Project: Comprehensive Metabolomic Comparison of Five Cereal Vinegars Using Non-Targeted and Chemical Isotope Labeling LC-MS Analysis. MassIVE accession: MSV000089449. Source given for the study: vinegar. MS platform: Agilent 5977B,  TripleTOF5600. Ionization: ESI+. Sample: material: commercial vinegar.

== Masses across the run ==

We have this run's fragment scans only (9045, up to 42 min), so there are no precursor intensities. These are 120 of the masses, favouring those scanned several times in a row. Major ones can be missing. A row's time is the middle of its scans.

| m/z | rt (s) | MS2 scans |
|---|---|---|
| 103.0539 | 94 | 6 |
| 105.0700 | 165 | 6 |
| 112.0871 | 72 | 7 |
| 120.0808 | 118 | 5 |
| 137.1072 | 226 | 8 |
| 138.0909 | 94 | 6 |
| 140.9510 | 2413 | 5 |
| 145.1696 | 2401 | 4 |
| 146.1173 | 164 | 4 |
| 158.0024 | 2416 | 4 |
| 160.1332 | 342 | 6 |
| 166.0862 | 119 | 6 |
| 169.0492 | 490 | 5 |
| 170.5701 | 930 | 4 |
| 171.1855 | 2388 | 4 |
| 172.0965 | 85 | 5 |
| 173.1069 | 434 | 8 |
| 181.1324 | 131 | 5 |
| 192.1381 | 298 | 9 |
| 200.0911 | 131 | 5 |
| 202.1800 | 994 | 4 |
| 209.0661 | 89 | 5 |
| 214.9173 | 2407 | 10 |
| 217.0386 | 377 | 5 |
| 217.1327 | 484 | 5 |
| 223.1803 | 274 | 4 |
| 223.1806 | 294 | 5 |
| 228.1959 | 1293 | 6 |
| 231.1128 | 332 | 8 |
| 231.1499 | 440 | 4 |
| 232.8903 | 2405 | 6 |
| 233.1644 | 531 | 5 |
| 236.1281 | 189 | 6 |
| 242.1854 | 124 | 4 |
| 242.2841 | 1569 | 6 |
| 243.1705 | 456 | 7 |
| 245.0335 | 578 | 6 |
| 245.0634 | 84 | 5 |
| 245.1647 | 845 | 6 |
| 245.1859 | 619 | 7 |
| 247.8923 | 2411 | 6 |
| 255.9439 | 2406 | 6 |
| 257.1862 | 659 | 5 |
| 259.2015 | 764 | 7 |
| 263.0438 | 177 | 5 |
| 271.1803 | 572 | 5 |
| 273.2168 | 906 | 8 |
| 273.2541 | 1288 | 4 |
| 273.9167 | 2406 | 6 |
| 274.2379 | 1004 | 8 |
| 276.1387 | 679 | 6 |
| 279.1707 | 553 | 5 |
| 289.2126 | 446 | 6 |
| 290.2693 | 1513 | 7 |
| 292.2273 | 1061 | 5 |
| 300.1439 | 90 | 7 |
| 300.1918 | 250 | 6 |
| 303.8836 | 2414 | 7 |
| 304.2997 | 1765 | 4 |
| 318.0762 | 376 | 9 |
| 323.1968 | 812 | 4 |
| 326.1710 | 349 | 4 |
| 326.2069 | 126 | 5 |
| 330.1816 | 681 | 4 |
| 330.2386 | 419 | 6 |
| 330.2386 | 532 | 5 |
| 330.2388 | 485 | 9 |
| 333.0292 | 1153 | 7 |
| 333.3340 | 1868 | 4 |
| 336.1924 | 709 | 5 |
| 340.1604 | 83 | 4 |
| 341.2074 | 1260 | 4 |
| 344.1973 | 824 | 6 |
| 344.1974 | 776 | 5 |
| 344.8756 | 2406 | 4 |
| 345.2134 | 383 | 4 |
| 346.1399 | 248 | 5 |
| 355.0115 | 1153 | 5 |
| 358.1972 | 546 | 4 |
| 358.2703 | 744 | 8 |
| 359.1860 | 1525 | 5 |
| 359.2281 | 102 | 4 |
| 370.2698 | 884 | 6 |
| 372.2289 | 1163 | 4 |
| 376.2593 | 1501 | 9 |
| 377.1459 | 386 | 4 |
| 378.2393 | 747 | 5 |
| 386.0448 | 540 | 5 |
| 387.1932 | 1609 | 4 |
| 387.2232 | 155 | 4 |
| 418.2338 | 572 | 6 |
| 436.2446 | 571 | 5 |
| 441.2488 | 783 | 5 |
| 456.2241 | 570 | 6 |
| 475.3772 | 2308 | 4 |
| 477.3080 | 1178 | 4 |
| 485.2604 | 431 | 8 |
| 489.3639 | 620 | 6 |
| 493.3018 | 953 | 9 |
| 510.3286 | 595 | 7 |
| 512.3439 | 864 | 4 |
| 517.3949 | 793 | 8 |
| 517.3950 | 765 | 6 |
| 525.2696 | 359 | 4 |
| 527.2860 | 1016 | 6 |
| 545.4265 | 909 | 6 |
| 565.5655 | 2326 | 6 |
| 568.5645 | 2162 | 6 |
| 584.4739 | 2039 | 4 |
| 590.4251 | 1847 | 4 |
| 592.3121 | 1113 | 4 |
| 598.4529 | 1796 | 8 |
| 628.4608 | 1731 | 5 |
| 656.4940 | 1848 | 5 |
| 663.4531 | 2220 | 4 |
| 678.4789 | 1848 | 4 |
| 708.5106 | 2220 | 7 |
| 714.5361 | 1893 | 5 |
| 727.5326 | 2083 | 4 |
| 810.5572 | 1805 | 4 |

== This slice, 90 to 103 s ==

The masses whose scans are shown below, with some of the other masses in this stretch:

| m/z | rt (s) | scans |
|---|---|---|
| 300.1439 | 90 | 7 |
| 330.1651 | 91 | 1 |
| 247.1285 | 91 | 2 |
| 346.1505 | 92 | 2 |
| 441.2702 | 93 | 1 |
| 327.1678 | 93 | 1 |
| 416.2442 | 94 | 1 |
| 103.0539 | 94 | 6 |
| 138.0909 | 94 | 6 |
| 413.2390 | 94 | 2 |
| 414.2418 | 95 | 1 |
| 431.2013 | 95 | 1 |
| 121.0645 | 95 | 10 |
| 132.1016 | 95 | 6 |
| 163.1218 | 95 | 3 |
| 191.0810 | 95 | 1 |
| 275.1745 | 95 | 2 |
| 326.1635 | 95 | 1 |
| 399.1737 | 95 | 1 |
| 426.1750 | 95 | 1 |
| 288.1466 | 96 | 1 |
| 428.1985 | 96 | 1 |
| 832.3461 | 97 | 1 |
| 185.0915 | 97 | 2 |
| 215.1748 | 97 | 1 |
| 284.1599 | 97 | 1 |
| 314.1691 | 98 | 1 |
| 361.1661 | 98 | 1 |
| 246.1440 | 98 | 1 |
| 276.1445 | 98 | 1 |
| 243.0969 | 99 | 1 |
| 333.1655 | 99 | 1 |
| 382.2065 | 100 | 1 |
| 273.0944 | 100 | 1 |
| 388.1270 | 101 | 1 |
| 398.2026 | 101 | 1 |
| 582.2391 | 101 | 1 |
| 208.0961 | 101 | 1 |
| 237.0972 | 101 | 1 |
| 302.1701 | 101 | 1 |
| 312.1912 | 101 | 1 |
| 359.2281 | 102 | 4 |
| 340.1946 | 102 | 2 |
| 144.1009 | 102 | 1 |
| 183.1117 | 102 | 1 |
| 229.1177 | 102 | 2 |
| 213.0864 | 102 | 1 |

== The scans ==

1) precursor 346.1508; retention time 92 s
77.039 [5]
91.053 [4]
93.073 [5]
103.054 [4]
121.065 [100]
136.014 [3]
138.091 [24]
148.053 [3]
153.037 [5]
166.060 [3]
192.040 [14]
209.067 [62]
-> Best ion formula, uncertain: C16H20N5O4+. Another ion of the same compound would help confirm this.
Fragment ions: m/z 77.039 C6H5+; m/z 103.054 C8H7+; m/z 121.065 C8H9O+; m/z 138.091 C8H12NO+; m/z 192.040 C8H6N3O3+; m/z 209.067 C8H9N4O3+

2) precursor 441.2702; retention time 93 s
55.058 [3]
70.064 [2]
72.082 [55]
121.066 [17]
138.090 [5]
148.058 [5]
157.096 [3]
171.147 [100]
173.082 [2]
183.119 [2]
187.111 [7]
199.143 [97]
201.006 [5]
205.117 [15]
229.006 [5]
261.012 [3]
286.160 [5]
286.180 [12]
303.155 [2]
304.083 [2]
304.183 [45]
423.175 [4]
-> By mass alone: 121.066 C8H9O+, 72.082 C4H10N+. No formula scored well. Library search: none.

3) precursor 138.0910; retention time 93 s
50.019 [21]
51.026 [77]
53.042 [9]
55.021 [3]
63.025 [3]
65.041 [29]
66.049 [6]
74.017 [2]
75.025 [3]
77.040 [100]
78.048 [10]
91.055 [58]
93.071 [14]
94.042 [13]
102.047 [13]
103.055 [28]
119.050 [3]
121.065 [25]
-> Ion formula C8H12NO+; adduct and structure open. Likely class: Benzene and substituted derivatives.
Fragment ions: m/z 77.040 C6H5+ loss of C2H7NO; m/z 91.055 C7H7+ loss of CH5NO; m/z 93.071 C7H9+ loss of CH3NO; m/z 94.042 C6H6O+•; m/z 102.047 C8H6+•; m/z 103.055 C8H7+ loss of H2O + NH3; m/z 121.065 C8H9O+ loss of NH3

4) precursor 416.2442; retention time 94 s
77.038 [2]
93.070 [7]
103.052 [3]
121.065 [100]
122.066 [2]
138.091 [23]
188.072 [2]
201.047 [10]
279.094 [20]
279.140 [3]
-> By mass alone: 93.070 C7H9+. Tentative formulas, best first: C19H39NNaO5S+ 0.13. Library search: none.

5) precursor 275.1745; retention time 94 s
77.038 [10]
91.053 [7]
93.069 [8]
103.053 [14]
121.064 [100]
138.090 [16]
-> Ion formula C16H23N2O2+; adduct and structure open.
Fragment ions: m/z 77.038 C6H5+; m/z 91.053 C7H7+; m/z 93.069 C7H9+; m/z 103.053 C8H7+; m/z 121.064 C8H9O+

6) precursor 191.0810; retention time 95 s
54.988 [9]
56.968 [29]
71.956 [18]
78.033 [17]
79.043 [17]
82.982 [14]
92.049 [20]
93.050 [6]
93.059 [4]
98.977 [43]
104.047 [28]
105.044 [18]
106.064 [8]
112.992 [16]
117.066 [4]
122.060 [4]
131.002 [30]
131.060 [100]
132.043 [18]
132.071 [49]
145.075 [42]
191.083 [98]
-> [M+H]+ of C10H10N2O2; best candidate, uncertain: Procodazole, O=C(O)CCc1nc2ccccc2[nH]1.

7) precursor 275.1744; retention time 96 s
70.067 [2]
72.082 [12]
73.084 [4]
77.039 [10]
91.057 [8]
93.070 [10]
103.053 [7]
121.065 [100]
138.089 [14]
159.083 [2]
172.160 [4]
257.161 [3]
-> By mass alone: 93.070 C7H9+, 77.039 C6H5+. No formula scored well. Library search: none.

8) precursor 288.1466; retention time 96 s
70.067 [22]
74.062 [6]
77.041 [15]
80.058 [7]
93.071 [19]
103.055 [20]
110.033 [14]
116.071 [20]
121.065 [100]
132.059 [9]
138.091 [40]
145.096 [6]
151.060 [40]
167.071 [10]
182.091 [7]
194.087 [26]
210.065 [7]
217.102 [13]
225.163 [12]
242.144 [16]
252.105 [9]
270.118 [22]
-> By mass alone: 116.071 C5H10NO2+, 103.055 C8H7+. No formula scored well. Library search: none.

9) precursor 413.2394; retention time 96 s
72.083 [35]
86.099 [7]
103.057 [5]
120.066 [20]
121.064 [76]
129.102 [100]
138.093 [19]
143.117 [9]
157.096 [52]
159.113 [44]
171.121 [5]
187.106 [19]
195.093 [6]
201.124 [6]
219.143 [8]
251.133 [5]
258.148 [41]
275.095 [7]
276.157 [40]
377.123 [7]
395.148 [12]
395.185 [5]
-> By mass alone: 138.093 C8H12NO+, 120.066 C4H10NO3+. No formula scored well. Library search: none.

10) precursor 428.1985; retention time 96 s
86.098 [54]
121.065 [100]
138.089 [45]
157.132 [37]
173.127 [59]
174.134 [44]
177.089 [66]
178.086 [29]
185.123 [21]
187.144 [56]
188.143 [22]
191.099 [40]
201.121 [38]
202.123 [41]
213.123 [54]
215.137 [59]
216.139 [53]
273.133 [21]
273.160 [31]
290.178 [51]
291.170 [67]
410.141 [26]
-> By mass alone: 86.098 C5H12N+. No formula scored well. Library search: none.

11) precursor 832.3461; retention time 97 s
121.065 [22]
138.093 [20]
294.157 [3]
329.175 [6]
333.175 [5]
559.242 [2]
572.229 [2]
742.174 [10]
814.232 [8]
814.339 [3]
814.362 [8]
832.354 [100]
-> Mass differences fit H2O to 814.339. By mass alone: 138.093 C8H12NO+. No formula scored well. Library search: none.

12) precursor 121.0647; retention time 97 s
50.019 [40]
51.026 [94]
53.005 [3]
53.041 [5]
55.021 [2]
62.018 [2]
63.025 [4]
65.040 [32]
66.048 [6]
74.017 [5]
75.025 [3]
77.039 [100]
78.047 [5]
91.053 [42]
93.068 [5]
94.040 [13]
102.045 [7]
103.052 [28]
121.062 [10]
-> Ion formula C8H9O+; adduct and structure open. Another ion of the same compound would help confirm this.

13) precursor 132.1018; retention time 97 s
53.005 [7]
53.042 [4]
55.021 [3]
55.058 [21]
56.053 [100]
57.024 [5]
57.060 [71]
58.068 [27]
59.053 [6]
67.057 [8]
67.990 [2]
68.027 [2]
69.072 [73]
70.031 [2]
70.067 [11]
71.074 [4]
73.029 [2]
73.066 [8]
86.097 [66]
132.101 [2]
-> Mass differences fit CH2O2 to 86.097. By mass alone: 86.097 C5H12N+. No formula scored well. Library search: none.

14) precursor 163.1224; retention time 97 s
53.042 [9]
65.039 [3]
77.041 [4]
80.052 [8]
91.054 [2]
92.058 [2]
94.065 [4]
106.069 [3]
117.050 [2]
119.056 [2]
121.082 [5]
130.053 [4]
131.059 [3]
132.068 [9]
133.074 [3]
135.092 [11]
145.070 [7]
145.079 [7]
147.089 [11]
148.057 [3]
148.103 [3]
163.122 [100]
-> Mass differences fit C2H4 to 135.092. By mass alone: 135.092 C8H11N2+, 94.065 C6H8N+, 91.054 C7H7+, 65.039 C5H5+. No formula scored well. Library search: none.

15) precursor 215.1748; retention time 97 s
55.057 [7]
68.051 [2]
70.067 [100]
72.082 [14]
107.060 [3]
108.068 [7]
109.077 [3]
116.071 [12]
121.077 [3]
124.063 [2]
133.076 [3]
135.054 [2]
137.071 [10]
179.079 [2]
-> C11H23N2O2+; most likely C11H22N2O2 as [M+H]+. No structure assigned.

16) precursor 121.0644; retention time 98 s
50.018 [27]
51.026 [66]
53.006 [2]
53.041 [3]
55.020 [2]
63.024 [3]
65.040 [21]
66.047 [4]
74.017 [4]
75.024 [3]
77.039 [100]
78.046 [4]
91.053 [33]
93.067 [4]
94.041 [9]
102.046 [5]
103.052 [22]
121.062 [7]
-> Best ion formula, uncertain: C8H9O+. Another ion of the same compound would help confirm this.

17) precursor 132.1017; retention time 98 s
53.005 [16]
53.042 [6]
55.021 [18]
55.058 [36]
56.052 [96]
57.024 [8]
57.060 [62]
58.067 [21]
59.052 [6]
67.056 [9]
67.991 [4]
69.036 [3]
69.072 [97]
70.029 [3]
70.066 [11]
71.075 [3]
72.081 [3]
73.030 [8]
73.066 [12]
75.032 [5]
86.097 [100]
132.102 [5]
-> Mass differences fit CH2O2 to 86.097. By mass alone: 86.097 C5H12N+, 70.066 C4H8N+. No formula scored well. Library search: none.

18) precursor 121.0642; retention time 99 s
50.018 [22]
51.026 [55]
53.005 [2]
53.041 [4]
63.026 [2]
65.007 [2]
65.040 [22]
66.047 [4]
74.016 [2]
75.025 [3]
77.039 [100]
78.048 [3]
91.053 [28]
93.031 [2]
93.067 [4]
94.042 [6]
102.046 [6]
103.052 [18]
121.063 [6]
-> Ion formula C8H9O+; adduct and structure open.
Fragment ions: m/z 65.040 C5H5+ loss of C3H4O; m/z 77.039 C6H5+ loss of C2H4O; m/z 91.053 C7H7+ loss of CH2O

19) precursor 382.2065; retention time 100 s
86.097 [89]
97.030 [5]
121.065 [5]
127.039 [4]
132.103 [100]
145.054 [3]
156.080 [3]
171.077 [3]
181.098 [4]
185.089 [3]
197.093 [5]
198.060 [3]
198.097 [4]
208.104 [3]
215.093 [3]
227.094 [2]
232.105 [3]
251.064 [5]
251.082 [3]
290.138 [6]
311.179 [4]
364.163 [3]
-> By mass alone: 97.030 C5H5O2+, 86.097 C5H12N+. No formula scored well. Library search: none.

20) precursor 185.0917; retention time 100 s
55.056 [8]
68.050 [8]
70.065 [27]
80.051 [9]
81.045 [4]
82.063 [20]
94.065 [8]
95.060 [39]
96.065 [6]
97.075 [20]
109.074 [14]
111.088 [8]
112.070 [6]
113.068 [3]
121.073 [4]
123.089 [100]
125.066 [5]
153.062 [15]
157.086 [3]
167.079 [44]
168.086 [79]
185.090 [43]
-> C8H13N2O3+; most likely C8H12N2O3 as [M+H]+. No structure assigned.

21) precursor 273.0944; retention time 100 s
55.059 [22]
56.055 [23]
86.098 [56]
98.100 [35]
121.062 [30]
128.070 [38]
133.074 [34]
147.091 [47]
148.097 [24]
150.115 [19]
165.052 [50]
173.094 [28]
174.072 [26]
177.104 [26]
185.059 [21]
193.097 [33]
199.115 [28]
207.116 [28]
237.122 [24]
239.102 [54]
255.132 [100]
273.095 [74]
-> No formula scored well. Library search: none.

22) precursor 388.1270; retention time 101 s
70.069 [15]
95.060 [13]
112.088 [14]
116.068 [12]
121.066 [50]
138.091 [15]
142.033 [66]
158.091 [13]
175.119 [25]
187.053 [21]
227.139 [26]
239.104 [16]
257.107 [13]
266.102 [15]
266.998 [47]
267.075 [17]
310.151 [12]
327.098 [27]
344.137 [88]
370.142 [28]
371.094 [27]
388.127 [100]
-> Mass differences fit CO2 to 344.137. By mass alone: 121.066 C8H9O+, 95.060 C5H7N2+. No formula scored well. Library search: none.

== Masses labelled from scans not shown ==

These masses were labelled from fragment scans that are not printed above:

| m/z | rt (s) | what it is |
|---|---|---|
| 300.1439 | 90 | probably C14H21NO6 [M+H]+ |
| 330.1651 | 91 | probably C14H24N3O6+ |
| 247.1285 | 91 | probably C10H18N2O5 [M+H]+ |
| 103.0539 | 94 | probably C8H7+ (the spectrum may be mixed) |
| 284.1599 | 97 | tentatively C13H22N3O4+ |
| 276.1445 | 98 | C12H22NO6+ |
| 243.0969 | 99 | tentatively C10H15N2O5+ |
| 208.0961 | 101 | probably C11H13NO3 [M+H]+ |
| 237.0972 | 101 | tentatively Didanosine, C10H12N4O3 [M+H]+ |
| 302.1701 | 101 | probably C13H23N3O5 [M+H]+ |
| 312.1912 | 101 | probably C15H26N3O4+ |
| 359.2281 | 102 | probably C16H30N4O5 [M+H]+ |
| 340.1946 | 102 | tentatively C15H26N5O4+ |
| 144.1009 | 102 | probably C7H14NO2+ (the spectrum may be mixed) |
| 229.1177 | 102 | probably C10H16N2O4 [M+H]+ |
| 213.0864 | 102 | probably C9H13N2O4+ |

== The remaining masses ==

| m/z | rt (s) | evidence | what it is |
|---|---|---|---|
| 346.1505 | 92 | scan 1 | tentatively C16H20N5O4+ |
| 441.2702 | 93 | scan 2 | unlabelled |
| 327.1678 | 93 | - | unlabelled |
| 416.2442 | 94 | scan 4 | unlabelled |
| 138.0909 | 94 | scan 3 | C8H12NO+ |
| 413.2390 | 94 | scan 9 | unlabelled |
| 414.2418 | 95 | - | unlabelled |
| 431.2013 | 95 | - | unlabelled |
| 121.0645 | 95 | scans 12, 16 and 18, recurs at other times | probably C8H9O+ (perhaps background, or a peak's tail) |
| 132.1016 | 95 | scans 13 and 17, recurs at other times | unlabelled (perhaps background, or a peak's tail) |
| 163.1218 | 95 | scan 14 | unlabelled |
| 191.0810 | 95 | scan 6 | tentatively Procodazole, C10H10N2O2 [M+H]+ |
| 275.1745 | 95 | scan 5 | C16H23N2O2+ |
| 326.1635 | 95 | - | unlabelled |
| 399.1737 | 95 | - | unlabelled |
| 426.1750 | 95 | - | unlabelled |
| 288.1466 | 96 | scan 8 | unlabelled |
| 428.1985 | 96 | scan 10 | unlabelled |
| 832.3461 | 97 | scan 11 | unlabelled |
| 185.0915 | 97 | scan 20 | probably C8H12N2O3 [M+H]+ |
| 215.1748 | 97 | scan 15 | probably C11H22N2O2 [M+H]+ |
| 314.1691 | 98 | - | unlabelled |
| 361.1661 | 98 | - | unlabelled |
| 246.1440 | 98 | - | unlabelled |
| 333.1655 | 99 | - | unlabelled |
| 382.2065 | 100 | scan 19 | unlabelled |
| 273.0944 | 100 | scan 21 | unlabelled |
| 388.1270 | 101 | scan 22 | unlabelled |
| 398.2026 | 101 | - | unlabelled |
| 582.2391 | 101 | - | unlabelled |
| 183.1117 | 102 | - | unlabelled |